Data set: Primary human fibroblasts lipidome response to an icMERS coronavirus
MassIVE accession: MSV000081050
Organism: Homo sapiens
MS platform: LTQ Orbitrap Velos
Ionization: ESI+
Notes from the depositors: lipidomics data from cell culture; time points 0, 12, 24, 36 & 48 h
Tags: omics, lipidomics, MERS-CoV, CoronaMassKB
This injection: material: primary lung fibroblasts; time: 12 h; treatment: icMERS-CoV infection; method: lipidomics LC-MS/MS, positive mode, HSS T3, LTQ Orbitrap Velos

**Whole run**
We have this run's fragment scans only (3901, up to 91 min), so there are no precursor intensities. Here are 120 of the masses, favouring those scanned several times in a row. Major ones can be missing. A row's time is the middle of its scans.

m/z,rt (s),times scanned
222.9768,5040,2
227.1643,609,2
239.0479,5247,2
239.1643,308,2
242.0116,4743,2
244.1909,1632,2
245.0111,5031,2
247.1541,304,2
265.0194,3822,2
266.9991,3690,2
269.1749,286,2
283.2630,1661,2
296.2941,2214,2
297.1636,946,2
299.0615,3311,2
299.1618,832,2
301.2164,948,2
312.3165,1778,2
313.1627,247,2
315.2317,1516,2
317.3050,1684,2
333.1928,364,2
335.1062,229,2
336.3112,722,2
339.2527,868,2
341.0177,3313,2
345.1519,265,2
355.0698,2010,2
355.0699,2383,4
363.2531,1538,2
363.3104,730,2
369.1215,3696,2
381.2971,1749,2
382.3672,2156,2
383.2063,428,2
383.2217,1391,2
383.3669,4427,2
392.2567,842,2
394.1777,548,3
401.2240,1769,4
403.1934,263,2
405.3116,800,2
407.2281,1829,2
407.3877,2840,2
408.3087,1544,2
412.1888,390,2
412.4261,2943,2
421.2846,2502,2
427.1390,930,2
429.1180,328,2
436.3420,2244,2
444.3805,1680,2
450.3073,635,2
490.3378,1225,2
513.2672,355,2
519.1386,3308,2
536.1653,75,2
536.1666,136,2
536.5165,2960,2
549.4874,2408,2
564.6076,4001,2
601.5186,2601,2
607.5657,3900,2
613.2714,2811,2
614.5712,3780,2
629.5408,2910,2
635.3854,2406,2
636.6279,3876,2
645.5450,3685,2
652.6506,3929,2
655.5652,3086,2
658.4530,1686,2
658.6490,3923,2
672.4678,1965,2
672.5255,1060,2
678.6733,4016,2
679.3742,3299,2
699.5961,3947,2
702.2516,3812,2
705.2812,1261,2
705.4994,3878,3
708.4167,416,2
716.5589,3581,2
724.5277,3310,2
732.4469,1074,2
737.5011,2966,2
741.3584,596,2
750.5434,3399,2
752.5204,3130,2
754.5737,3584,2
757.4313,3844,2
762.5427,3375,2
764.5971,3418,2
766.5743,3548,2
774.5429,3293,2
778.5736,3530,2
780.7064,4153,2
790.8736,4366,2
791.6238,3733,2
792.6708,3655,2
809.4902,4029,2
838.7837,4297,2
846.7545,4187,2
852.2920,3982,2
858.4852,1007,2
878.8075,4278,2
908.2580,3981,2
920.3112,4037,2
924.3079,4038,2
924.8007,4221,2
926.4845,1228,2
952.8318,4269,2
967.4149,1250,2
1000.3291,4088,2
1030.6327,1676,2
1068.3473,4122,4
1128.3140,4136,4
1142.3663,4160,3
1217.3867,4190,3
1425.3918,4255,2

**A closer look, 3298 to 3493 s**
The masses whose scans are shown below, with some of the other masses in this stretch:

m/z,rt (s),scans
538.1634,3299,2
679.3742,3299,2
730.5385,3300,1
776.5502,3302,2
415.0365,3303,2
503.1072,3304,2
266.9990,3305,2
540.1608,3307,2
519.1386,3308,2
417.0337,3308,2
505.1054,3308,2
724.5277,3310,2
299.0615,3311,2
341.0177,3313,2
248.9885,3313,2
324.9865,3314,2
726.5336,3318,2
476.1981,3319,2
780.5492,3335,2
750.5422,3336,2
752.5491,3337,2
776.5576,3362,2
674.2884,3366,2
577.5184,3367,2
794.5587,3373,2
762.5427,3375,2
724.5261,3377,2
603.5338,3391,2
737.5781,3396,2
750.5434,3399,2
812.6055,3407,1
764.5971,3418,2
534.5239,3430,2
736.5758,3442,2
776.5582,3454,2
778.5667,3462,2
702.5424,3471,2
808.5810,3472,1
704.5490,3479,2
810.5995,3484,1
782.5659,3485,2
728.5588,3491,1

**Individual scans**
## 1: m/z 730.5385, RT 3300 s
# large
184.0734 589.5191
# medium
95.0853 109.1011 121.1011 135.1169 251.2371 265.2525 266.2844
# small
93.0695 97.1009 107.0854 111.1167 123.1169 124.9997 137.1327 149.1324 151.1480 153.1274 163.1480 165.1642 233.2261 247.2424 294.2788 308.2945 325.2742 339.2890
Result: Ion formula C40H77NO8P+; adduct and structure open. Likely class: Glycerophospholipids.
Peak assignments:
95.0853 C7H11+
97.1009 C7H13+
109.1011 C8H13+
121.1011 C9H13+
135.1169 C10H15+
184.0734 C5H15NO4P+
251.2371 C17H31O+
265.2525 C18H33O+
266.2844 C18H36N+
589.5191 C38H69O4+

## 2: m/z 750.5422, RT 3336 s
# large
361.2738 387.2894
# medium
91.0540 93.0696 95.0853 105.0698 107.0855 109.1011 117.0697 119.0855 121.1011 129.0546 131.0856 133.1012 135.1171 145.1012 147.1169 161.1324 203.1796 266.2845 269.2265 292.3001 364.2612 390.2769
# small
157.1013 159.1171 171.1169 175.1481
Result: Ion formula C43H77NO7P+; adduct and structure open. Likely class: Glycerophospholipids.
Peak assignments:
91.0540 C7H7+
93.0696 C7H9+
95.0853 C7H11+
105.0698 C8H9+
107.0855 C8H11+
109.1011 C8H13+
117.0697 C9H9+
119.0855 C9H11+
121.1011 C9H13+
129.0546 C6H9O3+
131.0856 C10H11+
133.1012 C10H13+
135.1171 C10H15+
145.1012 C11H13+
147.1169 C11H15+
157.1013 C12H13+
161.1324 C12H17+
171.1169 C13H15+
175.1481 C13H19+
203.1796 C15H23+
266.2845 C18H36N+
269.2265 C20H29+
292.3001 C20H38N+
361.2738 C23H37O3+
364.2612 C18H39NO4P+
387.2894 C25H39O3+
390.2769 C20H41NO4P+

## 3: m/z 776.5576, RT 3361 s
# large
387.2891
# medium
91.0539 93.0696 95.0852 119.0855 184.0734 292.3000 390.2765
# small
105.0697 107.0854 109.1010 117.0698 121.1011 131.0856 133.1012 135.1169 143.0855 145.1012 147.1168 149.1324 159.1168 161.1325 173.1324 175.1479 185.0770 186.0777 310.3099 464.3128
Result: Ion formula C45H79NO7P+; adduct and structure open.
Peak assignments:
91.0539 C7H7+
93.0696 C7H9+
95.0852 C7H11+
105.0697 C8H9+
107.0854 C8H11+
119.0855 C9H11+
121.1011 C9H13+
131.0856 C10H11+
133.1012 C10H13+
184.0734 C5H15NO4P+
292.3000 C20H38N+
387.2891 C25H39O3+
390.2765 C20H41NO4P+

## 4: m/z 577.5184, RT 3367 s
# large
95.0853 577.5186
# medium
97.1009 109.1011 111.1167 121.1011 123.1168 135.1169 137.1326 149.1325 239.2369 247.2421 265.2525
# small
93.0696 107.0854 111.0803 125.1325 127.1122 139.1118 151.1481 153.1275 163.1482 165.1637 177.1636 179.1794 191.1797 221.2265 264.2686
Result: Ion formula C37H69O4+; adduct and structure open.
Peak assignments:
93.0696 C7H9+
95.0853 C7H11+
97.1009 C7H13+
107.0854 C8H11+
109.1011 C8H13+
111.1167 C8H15+
121.1011 C9H13+
123.1168 C9H15+
125.1325 C9H17+
135.1169 C10H15+
137.1326 C10H17+
149.1325 C11H17+
151.1481 C11H19+
153.1275 C10H17O+
163.1482 C12H19+
165.1637 C12H21+
221.2265 C16H29+
239.2369 C16H31O+
247.2421 C18H31+
265.2525 C18H33O+
577.5186 precursor

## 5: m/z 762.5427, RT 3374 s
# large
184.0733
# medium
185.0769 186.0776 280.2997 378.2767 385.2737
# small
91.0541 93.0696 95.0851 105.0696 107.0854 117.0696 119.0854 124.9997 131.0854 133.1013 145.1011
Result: [M+H]+ of PC O-36:7, C44H76NO7P (rule-based lipid annotation).
Peak assignments:
184.0733 C5H15NO4P+
280.2997 C19H38N+
378.2767 C19H41NO4P+
385.2737 C25H37O3+

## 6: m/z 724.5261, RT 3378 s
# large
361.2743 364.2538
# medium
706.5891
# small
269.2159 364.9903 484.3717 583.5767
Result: Ion formula C41H75NO7P+; adduct and structure open. Likely class: Glycerophospholipids.
Peak assignments:
361.2743 C23H37O3+

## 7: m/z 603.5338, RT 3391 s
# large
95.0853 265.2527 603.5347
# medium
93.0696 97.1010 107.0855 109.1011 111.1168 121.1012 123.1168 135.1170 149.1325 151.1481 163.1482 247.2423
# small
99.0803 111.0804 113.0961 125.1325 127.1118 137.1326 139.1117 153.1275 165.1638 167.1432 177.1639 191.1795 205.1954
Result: C39H71O4+; most likely C39H72O5 as [M+H-H2O]+. No structure assigned. Likely class: Glycerolipids.
Peak assignments:
93.0696 C7H9+
95.0853 C7H11+
97.1010 C7H13+
107.0855 C8H11+
109.1011 C8H13+
111.0804 C7H11O+
111.1168 C8H15+
113.0961 C7H13O+
121.1012 C9H13+
123.1168 C9H15+
125.1325 C9H17+
135.1170 C10H15+
137.1326 C10H17+
139.1117 C9H15O+
149.1325 C11H17+
151.1481 C11H19+
153.1275 C10H17O+
163.1482 C12H19+
165.1638 C12H21+
167.1432 C11H19O+
177.1639 C13H21+
191.1795 C14H23+
247.2423 C18H31+
265.2527 C18H33O+
603.5347 precursor

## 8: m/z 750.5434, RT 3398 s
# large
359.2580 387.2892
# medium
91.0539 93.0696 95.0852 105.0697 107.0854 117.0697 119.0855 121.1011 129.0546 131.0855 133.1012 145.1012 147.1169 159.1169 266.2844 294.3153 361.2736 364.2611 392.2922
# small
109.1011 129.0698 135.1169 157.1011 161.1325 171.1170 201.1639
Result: Ion formula C43H77NO7P+; adduct and structure open.
Peak assignments:
91.0539 C7H7+
93.0696 C7H9+
95.0852 C7H11+
105.0697 C8H9+
107.0854 C8H11+
109.1011 C8H13+
117.0697 C9H9+
119.0855 C9H11+
121.1011 C9H13+
129.0546 C6H9O3+
131.0855 C10H11+
133.1012 C10H13+
135.1169 C10H15+
145.1012 C11H13+
147.1169 C11H15+
159.1169 C12H15+
201.1639 C15H21+
266.2844 C18H36N+
294.3153 C20H40N+
359.2580 C23H35O3+
361.2736 C23H37O3+
364.2611 C18H39NO4P+
387.2892 C25H39O3+
392.2922 C20H43NO4P+

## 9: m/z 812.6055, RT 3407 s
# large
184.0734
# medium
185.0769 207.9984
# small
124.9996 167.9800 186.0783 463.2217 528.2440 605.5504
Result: A weak lead: PC 38:4, C46H84NO8P, [M+H]+. What was isolated is the M+2 isotope of that ion.

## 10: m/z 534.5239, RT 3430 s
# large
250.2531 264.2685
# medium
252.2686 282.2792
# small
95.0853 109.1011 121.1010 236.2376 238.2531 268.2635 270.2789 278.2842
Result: [M+H-H2O]+ of Cer 35:1;O2, C35H69NO3 (rule-based lipid annotation).
Peak assignments:
238.2531 C16H32N+
250.2531 C17H32N+
252.2686 C17H34N+
264.2685 C18H34N+
268.2635 C17H34NO+
282.2792 C18H36NO+

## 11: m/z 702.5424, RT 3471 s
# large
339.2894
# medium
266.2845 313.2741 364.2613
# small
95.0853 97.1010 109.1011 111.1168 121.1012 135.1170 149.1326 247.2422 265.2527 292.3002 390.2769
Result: C39H77NO7P+; most likely C39H76NO7P as [M+H]+. No structure assigned. Likely class: Glycerophospholipids.
Peak assignments:
266.2845 C18H36N+
313.2741 C19H37O3+
339.2894 C21H39O3+
364.2613 C18H39NO4P+

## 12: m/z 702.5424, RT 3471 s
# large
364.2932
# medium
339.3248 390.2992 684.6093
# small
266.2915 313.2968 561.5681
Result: Ion formula C39H77NO7P+; adduct and structure open. This scan alone may not settle the call. Some main peaks are unassigned, so the spectrum may be mixed.

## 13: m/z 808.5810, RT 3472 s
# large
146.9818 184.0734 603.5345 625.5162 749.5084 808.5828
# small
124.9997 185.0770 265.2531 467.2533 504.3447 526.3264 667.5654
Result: Tentative composition C44H84NNaO8P+.
Peak assignments:
146.9818 C2H5NaO4P+
467.2533 C23H41NaO6P+
749.5084 C41H75NaO8P+ (C3H9N lost)
808.5828 precursor

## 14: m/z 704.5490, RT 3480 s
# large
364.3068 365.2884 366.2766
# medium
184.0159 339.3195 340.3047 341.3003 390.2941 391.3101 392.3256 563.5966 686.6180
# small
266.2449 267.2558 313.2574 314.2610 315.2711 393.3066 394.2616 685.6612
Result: Tentative composition C39H77NO7P+. What was isolated is the M+2 isotope of that ion.

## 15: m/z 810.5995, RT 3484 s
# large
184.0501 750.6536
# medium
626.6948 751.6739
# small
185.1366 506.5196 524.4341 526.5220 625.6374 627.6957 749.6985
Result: Ion formula C46H85NO8P+; adduct and structure open.

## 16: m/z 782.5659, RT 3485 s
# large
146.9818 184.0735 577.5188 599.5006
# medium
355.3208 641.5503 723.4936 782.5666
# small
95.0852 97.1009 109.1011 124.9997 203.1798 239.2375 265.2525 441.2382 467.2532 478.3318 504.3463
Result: Ion formula C42H82NNaO8P+; adduct and structure open. Likely class: Glycerophospholipids.
Peak assignments:
146.9818 C2H5NaO4P+
355.3208 C22H43O3+
467.2532 C23H41NaO6P+
577.5188 C37H69O4+
599.5006 C37H68NaO4+
723.4936 C39H73NaO8P+ (C3H9N lost)
782.5666 precursor

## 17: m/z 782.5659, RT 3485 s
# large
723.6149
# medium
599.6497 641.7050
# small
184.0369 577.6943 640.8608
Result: Tentative composition C42H82NNaO8P+. Some main peaks are unassigned, so the spectrum may be mixed.

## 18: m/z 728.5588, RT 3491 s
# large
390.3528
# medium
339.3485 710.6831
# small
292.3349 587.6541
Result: Tentative composition C41H79NO7P+. This scan alone may not settle the call.

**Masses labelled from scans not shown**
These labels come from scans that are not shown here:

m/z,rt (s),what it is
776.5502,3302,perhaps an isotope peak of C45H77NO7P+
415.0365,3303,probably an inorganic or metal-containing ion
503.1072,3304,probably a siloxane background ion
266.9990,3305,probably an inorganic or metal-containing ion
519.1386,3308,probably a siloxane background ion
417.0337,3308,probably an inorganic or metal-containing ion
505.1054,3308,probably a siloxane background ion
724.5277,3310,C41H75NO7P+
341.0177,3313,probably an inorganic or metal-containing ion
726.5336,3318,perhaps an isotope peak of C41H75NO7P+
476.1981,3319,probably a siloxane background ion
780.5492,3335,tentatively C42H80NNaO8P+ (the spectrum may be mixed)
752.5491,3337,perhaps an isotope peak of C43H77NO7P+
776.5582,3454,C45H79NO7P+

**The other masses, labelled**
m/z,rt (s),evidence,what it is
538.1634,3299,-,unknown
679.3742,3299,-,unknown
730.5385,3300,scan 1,C40H77NO8P+
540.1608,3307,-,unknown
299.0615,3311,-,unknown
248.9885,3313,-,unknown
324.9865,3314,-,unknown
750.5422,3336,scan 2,C43H77NO7P+
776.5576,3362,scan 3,C45H79NO7P+
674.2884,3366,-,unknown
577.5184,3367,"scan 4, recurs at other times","C37H69O4+ (perhaps background, or a peak's tail)"
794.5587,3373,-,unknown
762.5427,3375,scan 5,"PC O-36:7, C44H76NO7P [M+H]+"
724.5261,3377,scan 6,C41H75NO7P+
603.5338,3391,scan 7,probably C39H72O5 [M+H-H2O]+
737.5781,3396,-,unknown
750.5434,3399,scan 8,C43H77NO7P+
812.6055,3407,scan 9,perhaps an isotope peak of C46H85NO8P+
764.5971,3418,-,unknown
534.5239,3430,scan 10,"Cer 35:1;O2, C35H69NO3 [M+H-H2O]+"
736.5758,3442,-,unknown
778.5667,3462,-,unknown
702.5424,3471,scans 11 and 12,probably C39H76NO7P [M+H]+
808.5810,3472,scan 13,tentatively C44H84NNaO8P+
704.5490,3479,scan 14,perhaps an isotope peak of C39H77NO7P+
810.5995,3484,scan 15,C46H85NO8P+
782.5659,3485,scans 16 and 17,C42H82NNaO8P+
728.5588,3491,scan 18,tentatively C41H79NO7P+